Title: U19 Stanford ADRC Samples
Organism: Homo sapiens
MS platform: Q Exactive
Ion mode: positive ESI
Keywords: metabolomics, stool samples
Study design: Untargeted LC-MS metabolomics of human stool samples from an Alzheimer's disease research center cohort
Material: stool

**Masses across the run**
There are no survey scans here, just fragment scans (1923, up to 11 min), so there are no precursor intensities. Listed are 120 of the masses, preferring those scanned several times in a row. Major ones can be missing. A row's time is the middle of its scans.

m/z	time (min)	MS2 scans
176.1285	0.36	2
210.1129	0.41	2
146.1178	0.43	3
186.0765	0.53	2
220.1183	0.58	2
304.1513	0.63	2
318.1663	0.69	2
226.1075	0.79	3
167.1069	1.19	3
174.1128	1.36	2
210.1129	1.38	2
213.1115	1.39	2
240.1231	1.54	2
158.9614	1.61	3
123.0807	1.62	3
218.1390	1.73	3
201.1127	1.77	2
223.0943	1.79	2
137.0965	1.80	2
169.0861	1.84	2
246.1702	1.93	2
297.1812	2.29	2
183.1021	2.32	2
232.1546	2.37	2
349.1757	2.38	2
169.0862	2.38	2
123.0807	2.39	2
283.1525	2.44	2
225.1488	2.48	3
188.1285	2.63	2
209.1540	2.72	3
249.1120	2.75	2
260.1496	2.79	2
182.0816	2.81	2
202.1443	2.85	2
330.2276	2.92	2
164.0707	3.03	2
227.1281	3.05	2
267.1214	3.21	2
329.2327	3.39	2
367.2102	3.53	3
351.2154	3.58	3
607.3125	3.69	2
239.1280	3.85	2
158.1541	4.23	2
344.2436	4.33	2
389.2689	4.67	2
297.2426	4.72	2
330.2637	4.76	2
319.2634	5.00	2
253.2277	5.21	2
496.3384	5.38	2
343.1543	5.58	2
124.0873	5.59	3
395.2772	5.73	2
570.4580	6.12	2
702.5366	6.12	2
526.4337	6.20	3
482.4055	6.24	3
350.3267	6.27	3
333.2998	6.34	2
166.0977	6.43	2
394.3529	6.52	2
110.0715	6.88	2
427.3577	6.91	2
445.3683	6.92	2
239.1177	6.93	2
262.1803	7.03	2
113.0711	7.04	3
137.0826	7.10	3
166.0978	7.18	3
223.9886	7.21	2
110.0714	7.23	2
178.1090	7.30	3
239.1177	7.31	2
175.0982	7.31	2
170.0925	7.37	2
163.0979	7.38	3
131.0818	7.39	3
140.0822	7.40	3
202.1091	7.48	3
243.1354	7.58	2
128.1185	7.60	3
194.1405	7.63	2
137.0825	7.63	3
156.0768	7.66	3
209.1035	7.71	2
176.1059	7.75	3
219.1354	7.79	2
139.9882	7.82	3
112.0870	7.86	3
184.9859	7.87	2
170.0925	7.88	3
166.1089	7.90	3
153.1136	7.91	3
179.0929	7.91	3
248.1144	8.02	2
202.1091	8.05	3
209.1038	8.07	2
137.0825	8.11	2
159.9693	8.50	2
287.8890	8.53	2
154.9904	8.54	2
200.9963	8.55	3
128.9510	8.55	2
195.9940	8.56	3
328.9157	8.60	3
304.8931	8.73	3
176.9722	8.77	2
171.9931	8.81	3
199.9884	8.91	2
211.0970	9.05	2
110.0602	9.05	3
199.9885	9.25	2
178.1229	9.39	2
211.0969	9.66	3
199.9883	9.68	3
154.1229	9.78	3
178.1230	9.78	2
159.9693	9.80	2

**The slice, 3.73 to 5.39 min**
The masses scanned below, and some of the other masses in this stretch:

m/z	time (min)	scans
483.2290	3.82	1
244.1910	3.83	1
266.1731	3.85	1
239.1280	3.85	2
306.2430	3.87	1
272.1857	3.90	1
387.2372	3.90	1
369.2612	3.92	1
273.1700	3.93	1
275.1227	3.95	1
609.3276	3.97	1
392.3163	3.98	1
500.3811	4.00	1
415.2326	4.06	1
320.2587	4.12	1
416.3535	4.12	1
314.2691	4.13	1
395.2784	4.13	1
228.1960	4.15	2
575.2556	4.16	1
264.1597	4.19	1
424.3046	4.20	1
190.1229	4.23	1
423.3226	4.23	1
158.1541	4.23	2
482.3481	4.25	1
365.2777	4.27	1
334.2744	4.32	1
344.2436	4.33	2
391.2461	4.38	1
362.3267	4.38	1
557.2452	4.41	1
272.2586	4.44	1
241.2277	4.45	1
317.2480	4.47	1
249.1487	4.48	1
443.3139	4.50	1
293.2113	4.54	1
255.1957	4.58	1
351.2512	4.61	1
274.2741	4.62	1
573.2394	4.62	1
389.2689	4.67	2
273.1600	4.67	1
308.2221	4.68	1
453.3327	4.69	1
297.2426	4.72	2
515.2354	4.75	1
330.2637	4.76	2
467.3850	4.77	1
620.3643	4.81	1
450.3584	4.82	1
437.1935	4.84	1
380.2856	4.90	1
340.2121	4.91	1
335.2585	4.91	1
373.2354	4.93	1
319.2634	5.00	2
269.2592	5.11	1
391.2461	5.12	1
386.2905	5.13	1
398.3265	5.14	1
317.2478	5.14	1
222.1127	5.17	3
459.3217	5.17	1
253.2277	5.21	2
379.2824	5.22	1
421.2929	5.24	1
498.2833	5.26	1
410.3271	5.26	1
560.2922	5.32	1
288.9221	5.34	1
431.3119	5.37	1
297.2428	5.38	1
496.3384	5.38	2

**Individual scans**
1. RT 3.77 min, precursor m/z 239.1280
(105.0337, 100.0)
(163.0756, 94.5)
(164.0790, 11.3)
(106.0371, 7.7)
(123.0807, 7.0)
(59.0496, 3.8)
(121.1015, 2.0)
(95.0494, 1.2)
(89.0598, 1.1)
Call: Likely formula C13H18O4 ([M+H]+, ion C13H19O4+).
Ranked candidates for C13H18O4 [M+H]+: 0.14 2-[2-(2-methoxyethoxy)ethoxy]-1-phenylethanone, COCCOCCOCC(=O)c1ccccc1; 0.09 1-(2-hydroxypropoxy)propan-2-yl benzoate, CC(O)COCC(C)OC(=O)c1ccccc1; 0.77 not listed
Peak formulas, by exact mass: 105.0337: C7H5O+; 123.0807: C8H11O+; 163.0756: C10H11O2+ (C3H8O2 lost)

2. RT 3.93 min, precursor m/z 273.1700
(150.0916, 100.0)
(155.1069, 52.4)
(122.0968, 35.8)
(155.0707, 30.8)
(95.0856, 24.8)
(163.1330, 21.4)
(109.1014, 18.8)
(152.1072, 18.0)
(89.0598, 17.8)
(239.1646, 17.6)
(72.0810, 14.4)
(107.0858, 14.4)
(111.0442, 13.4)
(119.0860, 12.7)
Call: Tentative composition C14H25O5+. Another ion of the same compound would help confirm this.
Peak formulas, by exact mass: 89.0598: C4H9O2+; 95.0856: C7H11+; 107.0858: C8H11+; 109.1014: C8H13+; 111.0442: C6H7O2+; 119.0860: C9H11+; 155.0707: C8H11O3+; 155.1069: C9H15O2+; 163.1330: C8H19O3+

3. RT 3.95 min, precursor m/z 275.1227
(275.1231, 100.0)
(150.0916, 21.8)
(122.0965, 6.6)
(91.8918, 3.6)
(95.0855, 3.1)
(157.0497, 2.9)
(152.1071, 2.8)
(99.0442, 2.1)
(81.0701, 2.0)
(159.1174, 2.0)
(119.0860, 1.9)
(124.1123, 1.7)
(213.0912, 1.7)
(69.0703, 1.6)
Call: Fragments with one fitting formula: 159.1174 C12H15+, 157.0497 C7H9O4+, 150.0916 C9H12NO+, 124.1123 C8H14N+, 122.0965 C8H12N+, 119.0860 C9H11+, 99.0442 C5H7O2+, 95.0855 C7H11+, 81.0701 C6H9+, 69.0703 C5H9+.

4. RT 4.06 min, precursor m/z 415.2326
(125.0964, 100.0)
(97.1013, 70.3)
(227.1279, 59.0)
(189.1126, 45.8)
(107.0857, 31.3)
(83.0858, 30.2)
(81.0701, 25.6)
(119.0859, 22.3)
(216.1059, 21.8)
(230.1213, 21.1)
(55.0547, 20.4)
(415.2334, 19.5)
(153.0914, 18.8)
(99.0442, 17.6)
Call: Composition C21H35O8+; not identified further.
Peak formulas, by exact mass: 55.0547: C4H7+; 81.0701: C6H9+; 83.0858: C6H11+; 97.1013: C7H13+; 99.0442: C5H7O2+; 107.0857: C8H11+; 119.0859: C9H11+; 125.0964: C8H13O+; 153.0914: C9H13O2+; 189.1126: C9H17O4+; 227.1279: C12H19O4+; 415.2334: precursor

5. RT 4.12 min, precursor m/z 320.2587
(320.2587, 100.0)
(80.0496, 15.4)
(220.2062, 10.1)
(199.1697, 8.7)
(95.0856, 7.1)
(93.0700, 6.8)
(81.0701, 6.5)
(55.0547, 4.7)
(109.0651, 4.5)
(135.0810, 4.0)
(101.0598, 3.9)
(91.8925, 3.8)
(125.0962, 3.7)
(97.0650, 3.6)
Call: Composition C20H34NO2+; not identified further.
Ranked candidates for C20H34NO2 [M]+: 0.16 15-pyridin-1-ium-1-ylpentadecanoic acid, O=C(O)CCCCCCCCCCCCCC[n+]1ccccc1; 0.84 not listed
Peak formulas, by exact mass: 55.0547: C4H7+; 80.0496: C5H6N+; 81.0701: C6H9+; 93.0700: C7H9+; 95.0856: C7H11+; 97.0650: C6H9O+; 101.0598: C5H9O2+; 109.0651: C7H9O+; 125.0962: C8H13O+; 135.0810: C9H11O+; 199.1697: C12H23O2+; 220.2062: C15H26N+; 320.2587: precursor

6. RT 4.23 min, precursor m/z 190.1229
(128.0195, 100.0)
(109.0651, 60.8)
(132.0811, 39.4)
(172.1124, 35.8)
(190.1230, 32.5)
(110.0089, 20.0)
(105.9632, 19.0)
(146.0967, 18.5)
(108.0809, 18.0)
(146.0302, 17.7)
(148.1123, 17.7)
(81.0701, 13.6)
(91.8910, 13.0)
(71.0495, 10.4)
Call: Likely formula C12H15NO ([M+H]+, ion C12H16NO+).
Peak formulas, by exact mass: 71.0495: C4H7O+; 81.0701: C6H9+; 108.0809: C7H10N+ (C5H6O lost); 109.0651: C7H9O+ (C5H7N lost); 132.0811: C9H10N+ (C3H6O lost); 146.0967: C10H12N+ (C2H4O lost); 148.1123: C10H14N+ (C2H2O lost); 172.1124: C12H14N+ (H2O lost); 190.1230: precursor

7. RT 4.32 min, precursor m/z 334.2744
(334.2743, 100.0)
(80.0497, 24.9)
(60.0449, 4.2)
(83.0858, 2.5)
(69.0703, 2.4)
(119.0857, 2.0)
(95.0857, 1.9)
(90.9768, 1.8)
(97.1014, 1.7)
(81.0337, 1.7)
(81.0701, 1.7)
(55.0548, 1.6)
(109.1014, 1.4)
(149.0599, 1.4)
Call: Likely formula C21H36NO2 ([M]+, ion C21H36NO2+).
Ranked candidates for C21H36NO2 [M]+: 0.31 16-pyridin-1-ium-1-ylhexadecanoic acid, O=C(O)CCCCCCCCCCCCCCC[n+]1ccccc1; 0.69 not listed
Peak formulas, by exact mass: 55.0548: C4H7+; 60.0449: C2H6NO+; 69.0703: C5H9+; 80.0497: C5H6N+; 81.0337: C5H5O+; 81.0701: C6H9+; 83.0858: C6H11+; 95.0857: C7H11+; 97.1014: C7H13+; 109.1014: C8H13+; 119.0857: C9H11+; 149.0599: C9H9O2+; 334.2743: precursor

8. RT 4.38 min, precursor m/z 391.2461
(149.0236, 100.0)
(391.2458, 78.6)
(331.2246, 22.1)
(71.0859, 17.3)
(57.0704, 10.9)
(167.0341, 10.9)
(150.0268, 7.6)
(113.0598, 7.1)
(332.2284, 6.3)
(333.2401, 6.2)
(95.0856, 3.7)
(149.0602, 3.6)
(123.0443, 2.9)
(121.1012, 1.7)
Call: Likely formula C21H36O5 ([M+Na]+, ion C21H36NaO5+).
Ranked candidates for C21H36O5 [M+Na]+: 0.10 1,2r-diacetoxy-4r-hydroxy-n-heptadeca-16-yne, C#CCCCCCCCCCCCC(O)CC(COC(C)=O)OC(C)=O; 0.10 [(2R,4R)-2-acetyloxy-1-hydroxyheptadec-16-yn-4-yl] acetate, C#CCCCCCCCCCCCC(CC(CO)OC(C)=O)OC(C)=O; 0.04 1,4r-diacetoxy-2r-hydroxy-n-heptadec-16-yne, C#CCCCCCCCCCCCC(CC(O)COC(C)=O)OC(C)=O; 0.76 not listed
Peak formulas, by exact mass: 57.0704: C4H9+; 71.0859: C5H11+; 113.0598: C6H9O2+; 149.0236: C8H5O3+; 167.0341: C8H7O4+; 331.2246: C19H32NaO3+ (C2H4O2 lost); 333.2401: C19H34NaO3+ (C2H2O2 lost); 391.2458: precursor

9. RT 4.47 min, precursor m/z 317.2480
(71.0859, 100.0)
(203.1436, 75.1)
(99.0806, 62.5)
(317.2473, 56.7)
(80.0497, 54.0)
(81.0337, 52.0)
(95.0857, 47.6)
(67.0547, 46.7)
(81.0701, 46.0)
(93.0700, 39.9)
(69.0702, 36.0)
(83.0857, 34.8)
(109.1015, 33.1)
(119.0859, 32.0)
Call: Composition C21H33O2+; not identified further.
Peak formulas, by exact mass: 67.0547: C5H7+; 69.0702: C5H9+; 71.0859: C5H11+; 81.0337: C5H5O+; 81.0701: C6H9+; 83.0857: C6H11+; 93.0700: C7H9+; 95.0857: C7H11+; 99.0806: C6H11O+; 109.1015: C8H13+; 119.0859: C9H11+; 203.1436: C14H19O+; 317.2473: precursor

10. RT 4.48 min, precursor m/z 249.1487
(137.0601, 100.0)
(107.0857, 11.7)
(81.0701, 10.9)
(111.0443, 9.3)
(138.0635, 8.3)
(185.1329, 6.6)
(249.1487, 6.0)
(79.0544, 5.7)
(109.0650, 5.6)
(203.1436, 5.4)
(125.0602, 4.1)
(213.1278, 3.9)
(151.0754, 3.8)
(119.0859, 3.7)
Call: Composition C15H21O3+; not identified further.
Peak formulas, by exact mass: 79.0544: C6H7+; 81.0701: C6H9+; 107.0857: C8H11+; 109.0650: C7H9O+; 111.0443: C6H7O2+; 125.0602: C7H9O2+; 137.0601: C8H9O2+; 185.1329: C14H17+ (CH2O2 + H2O lost); 203.1436: C14H19O+ (CH2O2 lost); 249.1487: precursor

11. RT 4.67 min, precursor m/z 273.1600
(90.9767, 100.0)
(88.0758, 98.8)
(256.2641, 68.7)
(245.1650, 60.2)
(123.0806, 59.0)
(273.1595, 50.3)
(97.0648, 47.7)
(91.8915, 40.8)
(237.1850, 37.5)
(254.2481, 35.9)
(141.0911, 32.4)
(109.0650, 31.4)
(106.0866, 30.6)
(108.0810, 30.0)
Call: Precursor loses CO to 245.1650. Fragments with one fitting formula: 141.0911 C8H13O2+, 123.0806 C8H11O+, 109.0650 C7H9O+, 108.0810 C7H10N+, 106.0866 C4H12NO2+, 97.0648 C6H9O+, 88.0758 C4H10NO+.

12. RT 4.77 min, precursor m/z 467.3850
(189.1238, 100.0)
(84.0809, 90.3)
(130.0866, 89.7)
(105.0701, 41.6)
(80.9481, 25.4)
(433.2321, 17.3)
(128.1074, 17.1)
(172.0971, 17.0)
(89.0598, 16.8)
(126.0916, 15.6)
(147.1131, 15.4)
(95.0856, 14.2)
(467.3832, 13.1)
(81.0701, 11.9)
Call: Candidate ion formulas, none certain: C27H51N2O4+ 0.66. The first would be C27H50N2O4 as [M+H]+. Assuming C27H51N2O4+: fragments: 189.1238 C8H17N2O3+, 172.0971 C8H14NO3+, 147.1131 C6H15N2O2+, 130.0866 C6H12NO2+, 128.1074 C7H14NO+, 126.0916 C7H12NO+, 105.0701 C8H9+, 95.0856 C7H11+, 84.0809 C5H10N+, 81.0701 C6H9+.

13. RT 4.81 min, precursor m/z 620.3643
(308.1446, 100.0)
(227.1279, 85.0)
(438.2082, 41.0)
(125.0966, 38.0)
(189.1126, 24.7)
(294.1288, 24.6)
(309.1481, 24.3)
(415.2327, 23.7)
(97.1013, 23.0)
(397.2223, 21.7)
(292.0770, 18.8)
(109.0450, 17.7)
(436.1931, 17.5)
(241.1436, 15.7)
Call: Composition C30H54NO12+; not identified further.
Peak formulas, by exact mass: 97.1013: C7H13+; 125.0966: C8H13O+; 189.1126: C9H17O4+; 227.1279: C12H19O4+; 241.1436: C13H21O4+; 294.1288: C22H16N+; 308.1446: C23H18N+; 397.2223: C21H33O7+; 415.2327: C21H35O8+; 436.1931: C19H32O11+•

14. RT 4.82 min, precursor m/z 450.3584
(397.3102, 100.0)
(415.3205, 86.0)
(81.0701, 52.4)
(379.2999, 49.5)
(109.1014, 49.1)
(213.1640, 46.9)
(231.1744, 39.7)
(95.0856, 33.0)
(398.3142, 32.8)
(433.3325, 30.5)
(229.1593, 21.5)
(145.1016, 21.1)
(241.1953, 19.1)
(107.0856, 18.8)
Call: Composition C27H48NO4+; not identified further.
Peak formulas, by exact mass: 81.0701: C6H9+; 95.0856: C7H11+; 107.0856: C8H11+; 109.1014: C8H13+; 145.1016: C11H13+; 213.1640: C16H21+; 229.1593: C16H21O+; 231.1744: C16H23O+; 241.1953: C18H25+; 379.2999: C27H39O+; 397.3102: C27H41O2+ (2 H2O + NH3 lost); 415.3205: C27H43O3+ (H2O + NH3 lost); 433.3325: C27H45O4+ (NH3 lost)

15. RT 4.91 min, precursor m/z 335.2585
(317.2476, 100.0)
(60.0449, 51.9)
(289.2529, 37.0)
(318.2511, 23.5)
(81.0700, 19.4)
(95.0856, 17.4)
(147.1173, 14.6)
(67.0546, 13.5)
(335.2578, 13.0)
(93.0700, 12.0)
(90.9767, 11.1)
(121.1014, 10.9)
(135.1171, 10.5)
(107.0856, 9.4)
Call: Composition C21H35O3+; not identified further.
Peak formulas, by exact mass: 67.0546: C5H7+; 81.0700: C6H9+; 93.0700: C7H9+; 95.0856: C7H11+; 107.0856: C8H11+; 121.1014: C9H13+; 135.1171: C10H15+; 147.1173: C11H15+; 289.2529: C20H33O+ (CH2O2 lost); 317.2476: C21H33O2+ (H2O lost); 335.2578: precursor

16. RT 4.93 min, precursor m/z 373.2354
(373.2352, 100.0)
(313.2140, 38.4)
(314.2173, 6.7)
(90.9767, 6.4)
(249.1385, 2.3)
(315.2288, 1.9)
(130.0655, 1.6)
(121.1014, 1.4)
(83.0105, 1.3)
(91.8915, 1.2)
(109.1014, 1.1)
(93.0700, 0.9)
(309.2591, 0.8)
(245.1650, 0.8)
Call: Likely formula C21H34O4 ([M+Na]+, ion C21H34NaO4+).
Peak formulas, by exact mass: 313.2140: C19H30NaO2+ (C2H4O2 lost); 315.2288: C19H32NaO2+ (C2H2O2 lost); 373.2352: precursor

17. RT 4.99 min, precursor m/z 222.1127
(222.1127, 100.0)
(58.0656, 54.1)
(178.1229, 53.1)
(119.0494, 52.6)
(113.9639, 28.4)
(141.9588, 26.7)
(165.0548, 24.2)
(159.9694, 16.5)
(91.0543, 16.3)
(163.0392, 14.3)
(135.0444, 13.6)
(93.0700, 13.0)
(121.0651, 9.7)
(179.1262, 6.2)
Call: Composition C12H16NO3+; not identified further.
Peak formulas, by exact mass: 58.0656: C3H8N+; 91.0543: C7H7+; 93.0700: C7H9+; 119.0494: C8H7O+; 121.0651: C8H9O+; 135.0444: C8H7O2+ (C4H9NO lost); 163.0392: C9H7O3+ (C3H9N lost); 165.0548: C9H9O3+ (C3H7N lost); 178.1229: C11H16NO+ (CO2 lost); 222.1127: precursor

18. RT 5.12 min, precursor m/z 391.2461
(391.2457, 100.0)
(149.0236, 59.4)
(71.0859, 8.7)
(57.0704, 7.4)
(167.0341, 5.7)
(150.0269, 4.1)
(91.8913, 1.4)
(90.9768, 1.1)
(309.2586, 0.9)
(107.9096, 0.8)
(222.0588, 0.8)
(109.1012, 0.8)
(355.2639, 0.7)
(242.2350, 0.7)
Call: Likely formula C21H36O5 ([M+Na]+, ion C21H36NaO5+). Class: Fatty Acyls. Another ion of the same compound would help confirm this.
Peak formulas, by exact mass: 57.0704: C4H9+; 71.0859: C5H11+; 149.0236: C8H5O3+; 167.0341: C8H7O4+; 391.2457: precursor

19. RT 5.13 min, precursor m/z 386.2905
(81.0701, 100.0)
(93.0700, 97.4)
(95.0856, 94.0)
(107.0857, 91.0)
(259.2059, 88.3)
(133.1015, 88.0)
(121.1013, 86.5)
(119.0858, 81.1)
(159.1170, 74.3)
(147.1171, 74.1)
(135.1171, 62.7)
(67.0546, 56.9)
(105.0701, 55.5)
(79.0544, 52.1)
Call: Comes out with scan 18, and together they fit one molecule, C21H36O5, as [M+Na]+ there and [M+NH4]+ here. The ion is then C21H40NO5+.
Peak formulas, by exact mass: 79.0544: C6H7+; 81.0701: C6H9+; 93.0700: C7H9+; 95.0856: C7H11+; 105.0701: C8H9+; 107.0857: C8H11+; 119.0858: C9H11+; 121.1013: C9H13+; 133.1015: C10H13+; 135.1171: C10H15+; 147.1171: C11H15+; 159.1170: C12H15+; 259.2059: C18H27O+

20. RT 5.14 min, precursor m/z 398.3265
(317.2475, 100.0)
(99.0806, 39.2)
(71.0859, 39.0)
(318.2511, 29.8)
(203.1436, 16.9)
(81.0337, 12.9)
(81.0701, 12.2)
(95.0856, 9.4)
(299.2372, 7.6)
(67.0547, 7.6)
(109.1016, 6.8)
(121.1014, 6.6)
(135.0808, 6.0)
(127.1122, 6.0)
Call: Composition C23H44NO4+; not identified further.
Peak formulas, by exact mass: 67.0547: C5H7+; 71.0859: C5H11+; 81.0337: C5H5O+; 81.0701: C6H9+; 95.0856: C7H11+; 99.0806: C6H11O+; 109.1016: C8H13+; 121.1014: C9H13+; 127.1122: C8H15O+; 135.0808: C9H11O+; 203.1436: C14H19O+; 299.2372: C21H31O+; 317.2475: C21H33O2+

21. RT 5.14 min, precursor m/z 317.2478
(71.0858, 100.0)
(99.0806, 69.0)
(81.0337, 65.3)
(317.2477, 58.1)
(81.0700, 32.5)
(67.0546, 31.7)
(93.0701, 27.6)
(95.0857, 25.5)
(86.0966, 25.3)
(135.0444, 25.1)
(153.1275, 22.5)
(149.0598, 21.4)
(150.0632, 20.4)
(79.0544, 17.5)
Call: Precursor ion composition C21H33O2+; no structure assigned.
Peak formulas, by exact mass: 67.0546: C5H7+; 71.0858: C5H11+; 79.0544: C6H7+; 81.0337: C5H5O+; 81.0700: C6H9+; 93.0701: C7H9+; 95.0857: C7H11+; 99.0806: C6H11O+; 135.0444: C8H7O2+; 149.0598: C9H9O2+; 153.1275: C10H17O+; 317.2477: precursor

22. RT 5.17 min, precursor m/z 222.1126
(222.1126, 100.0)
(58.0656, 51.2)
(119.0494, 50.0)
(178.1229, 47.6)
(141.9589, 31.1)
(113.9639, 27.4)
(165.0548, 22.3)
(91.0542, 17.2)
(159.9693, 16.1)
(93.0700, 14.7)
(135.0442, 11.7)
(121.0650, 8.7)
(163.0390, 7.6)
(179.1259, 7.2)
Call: Composition C12H16NO3+; not identified further.
Peak formulas, by exact mass: 58.0656: C3H8N+; 91.0542: C7H7+; 93.0700: C7H9+; 119.0494: C8H7O+; 121.0650: C8H9O+; 135.0442: C8H7O2+ (C4H9NO lost); 163.0390: C9H7O3+ (C3H9N lost); 165.0548: C9H9O3+ (C3H7N lost); 178.1229: C11H16NO+ (CO2 lost); 222.1126: precursor

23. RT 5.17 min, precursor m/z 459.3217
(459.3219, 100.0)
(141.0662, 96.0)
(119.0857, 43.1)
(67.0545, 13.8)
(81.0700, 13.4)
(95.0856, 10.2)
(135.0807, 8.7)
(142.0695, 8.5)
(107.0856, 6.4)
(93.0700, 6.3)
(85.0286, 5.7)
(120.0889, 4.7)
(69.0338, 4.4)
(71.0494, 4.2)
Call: Tentative composition C27H43N2O4+. This scan alone may not settle the call.
Peak formulas, by exact mass: 67.0545: C5H7+; 69.0338: C4H5O+; 71.0494: C4H7O+; 81.0700: C6H9+; 85.0286: C4H5O2+; 93.0700: C7H9+; 95.0856: C7H11+; 107.0856: C8H11+; 119.0857: C9H11+; 135.0807: C9H11O+; 141.0662: C6H9N2O2+; 459.3219: precursor

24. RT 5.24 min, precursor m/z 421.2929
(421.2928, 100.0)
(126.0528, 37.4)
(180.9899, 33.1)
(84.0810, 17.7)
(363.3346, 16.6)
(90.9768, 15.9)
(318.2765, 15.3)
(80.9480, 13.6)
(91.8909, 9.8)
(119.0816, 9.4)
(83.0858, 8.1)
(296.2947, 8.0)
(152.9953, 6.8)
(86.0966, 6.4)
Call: Fragments with one fitting formula: 119.0816 C4H11N2O2+, 86.0966 C5H12N+, 84.0810 C5H10N+, 83.0858 C6H11+.

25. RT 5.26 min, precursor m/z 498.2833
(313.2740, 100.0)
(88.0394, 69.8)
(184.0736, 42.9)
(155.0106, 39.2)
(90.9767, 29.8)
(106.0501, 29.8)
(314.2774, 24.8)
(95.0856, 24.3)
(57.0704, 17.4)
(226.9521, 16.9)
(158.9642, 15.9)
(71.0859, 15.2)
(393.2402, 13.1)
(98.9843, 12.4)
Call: Tentatively the lipid LPS 16:0 (C22H44NO9P, [M+H]+).
Peak formulas, by exact mass: 57.0704: C4H9+; 71.0859: C5H11+; 88.0394: C3H6NO2+; 95.0856: C7H11+; 98.9843: H4O4P+; 106.0501: C3H8NO3+; 155.0106: C3H8O5P+; 184.0736: C5H15NO4P+; 313.2740: C19H37O3+; 393.2402: C19H38O6P+

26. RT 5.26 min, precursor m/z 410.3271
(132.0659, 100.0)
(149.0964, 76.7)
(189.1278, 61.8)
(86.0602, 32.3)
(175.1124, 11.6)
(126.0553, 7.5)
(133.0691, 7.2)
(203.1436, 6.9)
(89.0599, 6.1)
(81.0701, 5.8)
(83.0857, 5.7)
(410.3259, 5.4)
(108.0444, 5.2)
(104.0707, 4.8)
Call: Tentative composition C24H44NO4+. Class: Carboxylic acids and derivatives.
Peak formulas, by exact mass: 81.0701: C6H9+; 83.0857: C6H11+; 86.0602: C4H8NO+; 104.0707: C4H10NO2+; 108.0444: C6H6NO+; 126.0553: C6H8NO2+; 132.0659: C5H10NO3+; 149.0964: C10H13O+; 175.1124: C12H15O+; 189.1278: C13H17O+; 203.1436: C14H19O+; 410.3259: precursor

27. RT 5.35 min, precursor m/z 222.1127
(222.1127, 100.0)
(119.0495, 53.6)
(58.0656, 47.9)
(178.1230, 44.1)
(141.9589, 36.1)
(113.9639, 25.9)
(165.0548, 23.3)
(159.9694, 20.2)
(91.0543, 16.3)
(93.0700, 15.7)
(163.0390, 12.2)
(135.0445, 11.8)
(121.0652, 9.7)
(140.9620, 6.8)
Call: Composition C12H16NO3+; not identified further.
Peak formulas, by exact mass: 58.0656: C3H8N+; 91.0543: C7H7+; 93.0700: C7H9+; 119.0495: C8H7O+; 121.0652: C8H9O+; 135.0445: C8H7O2+ (C4H9NO lost); 163.0390: C9H7O3+ (C3H9N lost); 165.0548: C9H9O3+ (C3H7N lost); 178.1230: C11H16NO+ (CO2 lost); 222.1127: precursor

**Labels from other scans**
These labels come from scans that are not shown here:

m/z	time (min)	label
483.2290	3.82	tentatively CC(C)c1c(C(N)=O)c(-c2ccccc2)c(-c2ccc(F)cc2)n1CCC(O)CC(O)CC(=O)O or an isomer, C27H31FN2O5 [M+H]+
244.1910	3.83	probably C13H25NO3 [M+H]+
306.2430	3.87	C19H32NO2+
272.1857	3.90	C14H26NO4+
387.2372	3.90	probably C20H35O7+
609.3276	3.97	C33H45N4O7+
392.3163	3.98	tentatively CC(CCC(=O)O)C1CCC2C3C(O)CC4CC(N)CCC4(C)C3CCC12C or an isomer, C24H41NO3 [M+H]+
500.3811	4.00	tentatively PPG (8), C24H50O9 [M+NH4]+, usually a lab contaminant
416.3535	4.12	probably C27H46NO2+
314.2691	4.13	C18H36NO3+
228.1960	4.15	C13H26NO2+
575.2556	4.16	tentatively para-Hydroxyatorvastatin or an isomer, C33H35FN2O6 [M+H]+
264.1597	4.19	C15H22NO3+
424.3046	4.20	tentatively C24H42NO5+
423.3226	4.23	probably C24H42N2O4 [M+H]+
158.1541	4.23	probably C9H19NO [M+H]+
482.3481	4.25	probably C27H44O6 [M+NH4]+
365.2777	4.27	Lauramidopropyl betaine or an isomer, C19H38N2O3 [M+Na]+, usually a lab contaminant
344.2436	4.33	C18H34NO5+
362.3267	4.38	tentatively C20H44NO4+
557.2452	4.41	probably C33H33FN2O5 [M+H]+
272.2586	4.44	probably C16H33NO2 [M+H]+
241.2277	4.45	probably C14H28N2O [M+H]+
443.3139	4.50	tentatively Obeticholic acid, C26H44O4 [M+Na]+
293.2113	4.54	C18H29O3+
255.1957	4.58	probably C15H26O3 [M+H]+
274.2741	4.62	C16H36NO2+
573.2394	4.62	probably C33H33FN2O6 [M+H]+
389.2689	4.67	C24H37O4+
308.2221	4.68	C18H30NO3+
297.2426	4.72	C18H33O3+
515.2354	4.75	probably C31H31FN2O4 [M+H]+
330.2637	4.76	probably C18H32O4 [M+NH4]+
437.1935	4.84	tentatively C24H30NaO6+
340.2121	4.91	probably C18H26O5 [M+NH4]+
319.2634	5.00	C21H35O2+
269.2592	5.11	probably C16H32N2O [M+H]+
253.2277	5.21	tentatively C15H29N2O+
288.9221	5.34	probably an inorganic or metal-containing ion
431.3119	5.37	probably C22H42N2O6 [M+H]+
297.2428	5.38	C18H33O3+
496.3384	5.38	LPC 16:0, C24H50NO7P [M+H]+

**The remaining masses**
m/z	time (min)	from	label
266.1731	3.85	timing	probably [M+Na]+ of the molecule that gives 244.1910 (C13H25NO3)
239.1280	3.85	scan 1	probably C13H18O4 [M+H]+
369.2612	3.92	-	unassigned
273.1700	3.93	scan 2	tentatively C14H25O5+
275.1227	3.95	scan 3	unassigned
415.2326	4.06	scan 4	C21H35O8+
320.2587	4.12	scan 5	C20H34NO2+
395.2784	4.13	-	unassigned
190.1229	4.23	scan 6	probably C12H15NO [M+H]+
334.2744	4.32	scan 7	probably C21H36NO2 [M]+
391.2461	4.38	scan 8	probably C21H36O5 [M+Na]+
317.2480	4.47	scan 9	C21H33O2+
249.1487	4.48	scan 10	C15H21O3+
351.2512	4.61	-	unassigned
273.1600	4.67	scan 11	unassigned
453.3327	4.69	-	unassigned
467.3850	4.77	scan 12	unassigned
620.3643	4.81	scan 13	C30H54NO12+
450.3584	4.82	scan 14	C27H48NO4+
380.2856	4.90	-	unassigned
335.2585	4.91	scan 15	C21H35O3+
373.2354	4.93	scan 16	probably C21H34O4 [M+Na]+
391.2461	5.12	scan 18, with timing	probably [M+Na]+ of the molecule that gives 386.2905 (C21H36O5)
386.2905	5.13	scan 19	probably C21H36O5 [M+NH4]+
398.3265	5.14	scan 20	C23H44NO4+
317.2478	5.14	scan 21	C21H33O2+
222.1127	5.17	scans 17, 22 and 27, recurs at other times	C12H16NO3+ (perhaps background, or a peak's tail)
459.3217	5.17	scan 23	tentatively C27H43N2O4+
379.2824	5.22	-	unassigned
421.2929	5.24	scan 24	unassigned
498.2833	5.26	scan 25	tentatively LPS 16:0, C22H44NO9P [M+H]+
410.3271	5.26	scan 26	tentatively C24H44NO4+
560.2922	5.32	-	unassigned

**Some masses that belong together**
- At 3.83 min, 2 masses probably come from one molecule, C13H25NO3: 244.1910 [M+H]+ and 266.1731 [M+Na]+.
- At 5.13 min, 2 masses probably come from one molecule, C21H36O5: 386.2905 [M+NH4]+ and 391.2461 [M+Na]+.